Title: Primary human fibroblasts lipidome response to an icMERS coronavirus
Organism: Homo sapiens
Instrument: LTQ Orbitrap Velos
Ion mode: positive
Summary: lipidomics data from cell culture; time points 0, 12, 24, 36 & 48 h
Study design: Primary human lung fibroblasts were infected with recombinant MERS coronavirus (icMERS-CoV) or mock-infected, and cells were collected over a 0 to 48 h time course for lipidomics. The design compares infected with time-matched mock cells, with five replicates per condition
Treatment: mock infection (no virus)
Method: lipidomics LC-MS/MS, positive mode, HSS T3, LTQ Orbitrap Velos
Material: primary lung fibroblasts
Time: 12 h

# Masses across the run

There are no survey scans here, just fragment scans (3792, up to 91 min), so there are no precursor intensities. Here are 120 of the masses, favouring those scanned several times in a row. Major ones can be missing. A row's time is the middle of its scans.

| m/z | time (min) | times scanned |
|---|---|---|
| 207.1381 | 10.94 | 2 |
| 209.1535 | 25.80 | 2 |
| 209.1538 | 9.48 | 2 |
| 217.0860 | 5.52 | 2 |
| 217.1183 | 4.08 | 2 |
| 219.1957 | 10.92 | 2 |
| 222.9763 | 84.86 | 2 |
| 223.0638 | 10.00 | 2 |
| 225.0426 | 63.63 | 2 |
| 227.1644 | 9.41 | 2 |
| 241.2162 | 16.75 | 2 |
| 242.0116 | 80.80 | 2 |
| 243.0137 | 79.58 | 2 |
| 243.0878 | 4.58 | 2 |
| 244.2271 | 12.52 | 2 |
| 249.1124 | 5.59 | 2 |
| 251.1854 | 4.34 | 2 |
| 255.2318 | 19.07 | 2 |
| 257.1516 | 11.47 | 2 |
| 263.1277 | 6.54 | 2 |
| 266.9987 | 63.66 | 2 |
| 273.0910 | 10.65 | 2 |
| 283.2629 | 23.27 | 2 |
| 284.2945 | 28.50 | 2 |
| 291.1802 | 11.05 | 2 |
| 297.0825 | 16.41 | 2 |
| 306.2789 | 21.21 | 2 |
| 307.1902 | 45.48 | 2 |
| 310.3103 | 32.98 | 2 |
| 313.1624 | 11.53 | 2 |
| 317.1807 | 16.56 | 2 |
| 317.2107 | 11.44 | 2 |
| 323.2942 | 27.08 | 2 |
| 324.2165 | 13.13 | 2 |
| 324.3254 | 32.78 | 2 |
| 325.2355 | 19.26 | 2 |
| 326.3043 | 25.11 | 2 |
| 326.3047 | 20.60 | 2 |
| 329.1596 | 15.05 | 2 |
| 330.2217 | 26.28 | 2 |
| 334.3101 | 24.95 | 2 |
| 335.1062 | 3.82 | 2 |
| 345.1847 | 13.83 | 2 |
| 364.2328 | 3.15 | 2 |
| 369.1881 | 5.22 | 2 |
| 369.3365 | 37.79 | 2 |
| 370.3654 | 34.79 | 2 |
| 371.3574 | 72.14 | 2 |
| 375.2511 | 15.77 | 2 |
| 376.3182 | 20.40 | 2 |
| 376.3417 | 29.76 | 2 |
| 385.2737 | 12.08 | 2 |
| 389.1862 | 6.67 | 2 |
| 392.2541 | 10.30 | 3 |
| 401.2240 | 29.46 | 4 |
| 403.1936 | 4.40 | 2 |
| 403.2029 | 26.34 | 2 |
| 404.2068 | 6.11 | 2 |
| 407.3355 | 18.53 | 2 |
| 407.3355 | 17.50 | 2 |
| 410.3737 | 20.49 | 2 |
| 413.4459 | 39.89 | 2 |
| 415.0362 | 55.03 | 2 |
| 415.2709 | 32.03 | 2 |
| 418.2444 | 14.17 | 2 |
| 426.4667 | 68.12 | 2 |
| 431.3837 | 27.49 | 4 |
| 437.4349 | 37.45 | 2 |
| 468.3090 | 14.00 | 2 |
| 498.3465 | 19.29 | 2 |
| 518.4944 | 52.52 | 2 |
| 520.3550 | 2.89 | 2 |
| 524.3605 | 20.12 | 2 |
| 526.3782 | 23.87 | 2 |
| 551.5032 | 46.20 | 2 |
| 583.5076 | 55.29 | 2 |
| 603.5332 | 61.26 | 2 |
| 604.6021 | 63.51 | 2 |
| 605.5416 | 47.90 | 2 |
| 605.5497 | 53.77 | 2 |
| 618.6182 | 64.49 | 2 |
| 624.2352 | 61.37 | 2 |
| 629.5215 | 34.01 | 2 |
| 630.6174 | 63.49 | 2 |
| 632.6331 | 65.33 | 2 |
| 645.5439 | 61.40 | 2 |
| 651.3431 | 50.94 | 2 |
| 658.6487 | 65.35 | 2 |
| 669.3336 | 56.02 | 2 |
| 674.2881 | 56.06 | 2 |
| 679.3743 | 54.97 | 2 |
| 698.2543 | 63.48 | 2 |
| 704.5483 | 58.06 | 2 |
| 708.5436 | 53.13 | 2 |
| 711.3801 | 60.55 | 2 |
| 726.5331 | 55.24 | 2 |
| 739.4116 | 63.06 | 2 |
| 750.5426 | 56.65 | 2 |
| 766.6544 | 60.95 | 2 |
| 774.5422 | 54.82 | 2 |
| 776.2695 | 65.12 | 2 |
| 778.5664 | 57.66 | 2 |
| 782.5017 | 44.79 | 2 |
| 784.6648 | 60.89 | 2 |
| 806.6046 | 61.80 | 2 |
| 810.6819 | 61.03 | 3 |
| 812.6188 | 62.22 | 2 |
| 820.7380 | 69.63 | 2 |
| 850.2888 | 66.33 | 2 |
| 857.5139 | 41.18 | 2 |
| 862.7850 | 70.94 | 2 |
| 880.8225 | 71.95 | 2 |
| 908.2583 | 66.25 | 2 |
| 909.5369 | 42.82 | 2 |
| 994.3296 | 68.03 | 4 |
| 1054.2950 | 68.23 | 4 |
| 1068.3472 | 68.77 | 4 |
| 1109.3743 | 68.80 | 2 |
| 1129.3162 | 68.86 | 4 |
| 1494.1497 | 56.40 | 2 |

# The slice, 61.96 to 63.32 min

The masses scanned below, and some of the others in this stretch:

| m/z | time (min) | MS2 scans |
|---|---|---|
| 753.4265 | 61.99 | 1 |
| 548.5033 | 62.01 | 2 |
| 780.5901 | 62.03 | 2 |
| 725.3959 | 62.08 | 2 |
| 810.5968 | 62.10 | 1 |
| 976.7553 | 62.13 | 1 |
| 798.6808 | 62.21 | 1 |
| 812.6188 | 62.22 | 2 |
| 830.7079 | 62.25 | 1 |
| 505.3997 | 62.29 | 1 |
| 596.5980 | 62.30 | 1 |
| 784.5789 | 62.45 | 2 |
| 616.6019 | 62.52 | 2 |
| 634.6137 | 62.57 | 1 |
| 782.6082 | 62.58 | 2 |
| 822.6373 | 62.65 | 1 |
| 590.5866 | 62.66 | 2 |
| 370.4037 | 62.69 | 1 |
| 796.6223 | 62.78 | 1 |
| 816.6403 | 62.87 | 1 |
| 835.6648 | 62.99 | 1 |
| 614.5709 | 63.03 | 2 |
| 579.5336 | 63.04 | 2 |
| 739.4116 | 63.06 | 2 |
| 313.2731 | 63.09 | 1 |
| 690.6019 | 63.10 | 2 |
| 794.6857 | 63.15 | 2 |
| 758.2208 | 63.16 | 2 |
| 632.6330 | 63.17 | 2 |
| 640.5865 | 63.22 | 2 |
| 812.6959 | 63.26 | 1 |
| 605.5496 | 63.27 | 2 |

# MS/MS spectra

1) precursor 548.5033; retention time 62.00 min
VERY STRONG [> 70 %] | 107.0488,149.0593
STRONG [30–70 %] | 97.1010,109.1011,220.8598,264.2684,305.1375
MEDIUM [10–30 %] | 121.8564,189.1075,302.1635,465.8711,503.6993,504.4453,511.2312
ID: Tentative composition C35H66NO3+.
Fragment ions: 97.1010 = C7H13+; 107.0488 = C7H7O+; 109.1011 = C8H13+; 149.0593 = C9H9O2+; 264.2684 = C18H34N+
Possible structures for C35H62O3 [M+NH4]+ (probability): Irganox 1076, CCCCCCCCCCCCCCCCCCOC(=O)CCc1cc(C(C)(C)C)c(O)c(C(C)(C)C)c1 (16%); hexacosyl 3-(4-hydroxyphenyl)propanoate, CCCCCCCCCCCCCCCCCCCCCCCCCCOC(=O)CCc1ccc(O)cc1 (6%); 3-(4-hydroxyphenyl)propyl hexacosanoate, CCCCCCCCCCCCCCCCCCCCCCCCCC(=O)OCCCc1ccc(O)cc1 (4%); none of these (74%)

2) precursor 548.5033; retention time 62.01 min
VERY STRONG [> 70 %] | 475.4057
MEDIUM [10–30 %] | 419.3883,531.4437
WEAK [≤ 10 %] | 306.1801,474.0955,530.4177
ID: Tentative composition C35H66NO3+. This scan alone may not settle the call.

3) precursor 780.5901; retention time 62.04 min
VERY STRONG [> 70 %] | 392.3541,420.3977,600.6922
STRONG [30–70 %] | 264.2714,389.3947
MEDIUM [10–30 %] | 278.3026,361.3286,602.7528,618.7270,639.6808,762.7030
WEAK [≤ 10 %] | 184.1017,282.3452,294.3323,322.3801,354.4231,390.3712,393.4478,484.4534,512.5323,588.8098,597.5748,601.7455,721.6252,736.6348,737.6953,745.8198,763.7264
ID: Tentative composition C45H83NO7P+. This scan alone may not settle the call. Much of the strong signal is not assigned to this ion.

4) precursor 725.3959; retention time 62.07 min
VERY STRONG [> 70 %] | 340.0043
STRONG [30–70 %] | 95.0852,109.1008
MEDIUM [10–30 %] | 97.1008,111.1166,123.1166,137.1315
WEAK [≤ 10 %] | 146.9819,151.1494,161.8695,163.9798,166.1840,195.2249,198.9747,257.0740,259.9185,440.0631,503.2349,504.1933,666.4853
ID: Fragments with one fitting formula: 123.1166 C9H15+, 111.1166 C8H15+, 109.1008 C8H13+, 97.1008 C7H13+, 95.0852 C7H11+.

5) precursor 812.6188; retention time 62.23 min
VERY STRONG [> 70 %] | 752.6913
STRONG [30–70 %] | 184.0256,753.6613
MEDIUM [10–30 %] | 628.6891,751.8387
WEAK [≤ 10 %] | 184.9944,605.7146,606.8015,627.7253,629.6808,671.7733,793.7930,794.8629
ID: Ion formula C46H87NO8P+; adduct and structure open. This scan alone may not settle the call. Much of the strong signal is not assigned to this ion.

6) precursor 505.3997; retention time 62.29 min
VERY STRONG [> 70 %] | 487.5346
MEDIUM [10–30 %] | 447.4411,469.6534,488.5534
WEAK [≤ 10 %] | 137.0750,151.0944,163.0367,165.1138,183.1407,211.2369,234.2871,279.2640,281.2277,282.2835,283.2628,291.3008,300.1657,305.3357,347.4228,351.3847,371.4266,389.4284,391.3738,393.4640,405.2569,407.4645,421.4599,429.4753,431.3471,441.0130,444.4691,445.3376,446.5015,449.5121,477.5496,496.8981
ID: Tentative composition C30H53N2O4+. This scan alone may not settle the call. Much of the strong signal is not assigned to this ion.

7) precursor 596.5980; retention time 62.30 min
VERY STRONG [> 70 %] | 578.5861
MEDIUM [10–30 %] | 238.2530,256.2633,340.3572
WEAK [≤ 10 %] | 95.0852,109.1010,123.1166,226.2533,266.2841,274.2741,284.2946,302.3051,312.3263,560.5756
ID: Probably Cer 38:0;O2, C38H77NO3, as [M+H]+.
Fragment ions: 238.2530 = C16H32N+; 256.2633 = C16H34NO+; 274.2741 = C16H36NO2+; 284.2946 = C18H38NO+; 340.3572 = C22H46NO+; 560.5756 = C38H74NO+ (loss of 2 H2O); 578.5861 = C38H76NO2+ (loss of H2O)

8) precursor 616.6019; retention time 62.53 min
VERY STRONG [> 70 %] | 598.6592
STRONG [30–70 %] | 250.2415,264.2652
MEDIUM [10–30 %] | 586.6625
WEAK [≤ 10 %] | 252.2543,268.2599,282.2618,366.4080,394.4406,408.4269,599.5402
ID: Ion formula C41H78NO2+; adduct and structure open. This scan alone may not settle the call. Much of the strong signal is not assigned to this ion.

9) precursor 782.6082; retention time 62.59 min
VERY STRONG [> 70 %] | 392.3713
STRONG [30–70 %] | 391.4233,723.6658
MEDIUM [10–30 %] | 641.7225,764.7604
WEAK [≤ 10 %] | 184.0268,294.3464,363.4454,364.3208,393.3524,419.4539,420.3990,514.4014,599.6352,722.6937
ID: Ion formula C45H85NO7P+; adduct and structure open. This scan alone may not settle the call. Much of the strong signal is not assigned to this ion.

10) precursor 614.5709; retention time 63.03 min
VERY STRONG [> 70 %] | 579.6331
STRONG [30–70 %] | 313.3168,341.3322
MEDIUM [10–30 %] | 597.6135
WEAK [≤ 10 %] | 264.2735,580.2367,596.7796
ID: Tentative composition C37H76NO5+. Much of the strong signal is not assigned to this ion.

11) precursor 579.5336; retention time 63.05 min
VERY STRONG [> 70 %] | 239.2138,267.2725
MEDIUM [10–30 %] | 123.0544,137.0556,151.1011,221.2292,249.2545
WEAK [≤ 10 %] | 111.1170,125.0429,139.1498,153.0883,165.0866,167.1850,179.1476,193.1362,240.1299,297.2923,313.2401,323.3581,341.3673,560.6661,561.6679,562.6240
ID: Ion formula C37H71O4+; adduct and structure open. This scan alone may not settle the call. Much of the strong signal is not assigned to this ion.

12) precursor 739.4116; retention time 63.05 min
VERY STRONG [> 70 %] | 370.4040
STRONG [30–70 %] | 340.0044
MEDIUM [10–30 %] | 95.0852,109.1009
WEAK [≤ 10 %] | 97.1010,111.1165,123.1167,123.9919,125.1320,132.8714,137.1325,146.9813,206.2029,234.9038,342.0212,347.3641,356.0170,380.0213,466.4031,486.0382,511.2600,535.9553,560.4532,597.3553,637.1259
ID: Candidate ion formulas, none certain: C36H59N4O12+ 0.09. Fragments with one fitting formula: 123.1167 C9H15+, 111.1165 C8H15+, 109.1009 C8H13+, 97.1010 C7H13+, 95.0852 C7H11+.

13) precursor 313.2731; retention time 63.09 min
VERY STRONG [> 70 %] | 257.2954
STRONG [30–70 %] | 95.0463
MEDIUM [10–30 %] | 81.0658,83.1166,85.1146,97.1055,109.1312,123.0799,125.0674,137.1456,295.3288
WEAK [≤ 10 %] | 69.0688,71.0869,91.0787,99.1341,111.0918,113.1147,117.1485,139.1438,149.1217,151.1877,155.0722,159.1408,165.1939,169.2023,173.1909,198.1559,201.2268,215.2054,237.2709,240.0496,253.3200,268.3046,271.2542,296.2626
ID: Tentative composition C19H37O3+. Much of the strong signal is not assigned to this ion.

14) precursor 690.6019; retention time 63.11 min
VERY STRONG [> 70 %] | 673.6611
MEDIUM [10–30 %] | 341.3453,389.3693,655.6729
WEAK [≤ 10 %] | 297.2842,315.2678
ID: Reads as inorganic or metal-containing ion.

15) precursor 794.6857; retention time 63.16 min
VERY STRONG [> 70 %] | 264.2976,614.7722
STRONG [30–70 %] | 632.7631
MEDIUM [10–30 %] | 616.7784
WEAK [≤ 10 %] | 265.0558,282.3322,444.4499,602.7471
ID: Ion formula C48H92NO7+; adduct and structure open. This scan alone may not settle the call. Much of the strong signal is not assigned to this ion.

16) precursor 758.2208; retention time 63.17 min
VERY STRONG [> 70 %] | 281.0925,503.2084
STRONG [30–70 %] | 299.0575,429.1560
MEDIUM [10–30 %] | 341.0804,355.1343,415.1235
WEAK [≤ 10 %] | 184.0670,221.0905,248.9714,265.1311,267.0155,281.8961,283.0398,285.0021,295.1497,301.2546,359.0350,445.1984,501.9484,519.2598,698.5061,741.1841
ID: Reads as siloxane background ion. This scan alone may not settle the call.

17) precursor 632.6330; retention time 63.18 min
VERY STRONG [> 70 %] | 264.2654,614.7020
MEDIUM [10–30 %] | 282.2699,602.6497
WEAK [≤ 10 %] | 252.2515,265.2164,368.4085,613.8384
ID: Ion formula C42H82NO2+; adduct and structure open. This scan alone may not settle the call. Much of the strong signal is not assigned to this ion.

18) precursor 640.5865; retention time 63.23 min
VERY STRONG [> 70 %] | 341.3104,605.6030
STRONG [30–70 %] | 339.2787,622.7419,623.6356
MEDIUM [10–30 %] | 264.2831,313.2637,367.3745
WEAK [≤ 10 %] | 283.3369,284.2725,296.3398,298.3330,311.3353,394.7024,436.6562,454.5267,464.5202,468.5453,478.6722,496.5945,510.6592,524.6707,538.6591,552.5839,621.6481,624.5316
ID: Tentative composition C39H78NO5+. Much of the strong signal is not assigned to this ion.

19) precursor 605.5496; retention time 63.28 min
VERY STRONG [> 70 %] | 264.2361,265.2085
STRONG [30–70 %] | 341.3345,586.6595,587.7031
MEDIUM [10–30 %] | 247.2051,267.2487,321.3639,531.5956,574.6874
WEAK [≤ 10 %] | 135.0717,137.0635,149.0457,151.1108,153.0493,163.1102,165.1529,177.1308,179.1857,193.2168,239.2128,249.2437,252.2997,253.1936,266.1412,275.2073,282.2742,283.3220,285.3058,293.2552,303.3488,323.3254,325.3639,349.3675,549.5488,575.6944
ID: Tentative composition C39H73O4+. Much of the strong signal is not assigned to this ion.

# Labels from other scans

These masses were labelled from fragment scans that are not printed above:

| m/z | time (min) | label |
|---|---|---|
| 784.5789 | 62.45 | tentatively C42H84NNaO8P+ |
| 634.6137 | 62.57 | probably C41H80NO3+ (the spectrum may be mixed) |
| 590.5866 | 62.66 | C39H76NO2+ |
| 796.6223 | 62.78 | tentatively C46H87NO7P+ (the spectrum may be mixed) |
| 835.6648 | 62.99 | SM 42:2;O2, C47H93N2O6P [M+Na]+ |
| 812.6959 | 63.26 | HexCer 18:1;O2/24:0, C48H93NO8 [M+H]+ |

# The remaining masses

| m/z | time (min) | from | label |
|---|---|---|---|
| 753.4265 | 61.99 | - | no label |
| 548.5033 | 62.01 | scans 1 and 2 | tentatively C35H66NO3+ |
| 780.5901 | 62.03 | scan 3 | tentatively C45H83NO7P+ (the spectrum may be mixed) |
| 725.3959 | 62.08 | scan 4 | no label |
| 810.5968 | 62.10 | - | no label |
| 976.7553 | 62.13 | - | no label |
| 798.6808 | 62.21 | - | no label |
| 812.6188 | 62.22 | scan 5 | probably C46H87NO8P+ (the spectrum may be mixed) |
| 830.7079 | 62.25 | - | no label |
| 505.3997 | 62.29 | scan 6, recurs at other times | tentatively C30H53N2O4+ (the spectrum may be mixed) (perhaps background, or a peak's tail) |
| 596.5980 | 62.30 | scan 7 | likely Cer 38:0;O2, C38H77NO3 [M+H]+ |
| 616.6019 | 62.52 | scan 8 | probably C41H78NO2+ (the spectrum may be mixed) |
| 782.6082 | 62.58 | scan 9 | probably C45H85NO7P+ (the spectrum may be mixed) |
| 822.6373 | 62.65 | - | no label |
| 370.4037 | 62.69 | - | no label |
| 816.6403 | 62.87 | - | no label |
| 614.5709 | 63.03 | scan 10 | tentatively C37H76NO5+ (the spectrum may be mixed) |
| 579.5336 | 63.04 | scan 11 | probably C37H71O4+ (the spectrum may be mixed) |
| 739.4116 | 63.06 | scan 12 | no label |
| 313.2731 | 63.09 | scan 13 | tentatively C19H37O3+ (the spectrum may be mixed) |
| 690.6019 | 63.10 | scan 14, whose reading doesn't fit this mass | no label |
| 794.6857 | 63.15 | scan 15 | probably C48H92NO7+ (the spectrum may be mixed) |
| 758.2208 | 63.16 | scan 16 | probably a siloxane background ion |
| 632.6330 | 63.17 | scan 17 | probably C42H82NO2+ (the spectrum may be mixed) |
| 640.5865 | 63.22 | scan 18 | tentatively C39H78NO5+ (the spectrum may be mixed) |
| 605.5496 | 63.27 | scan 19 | tentatively C39H73O4+ (the spectrum may be mixed) |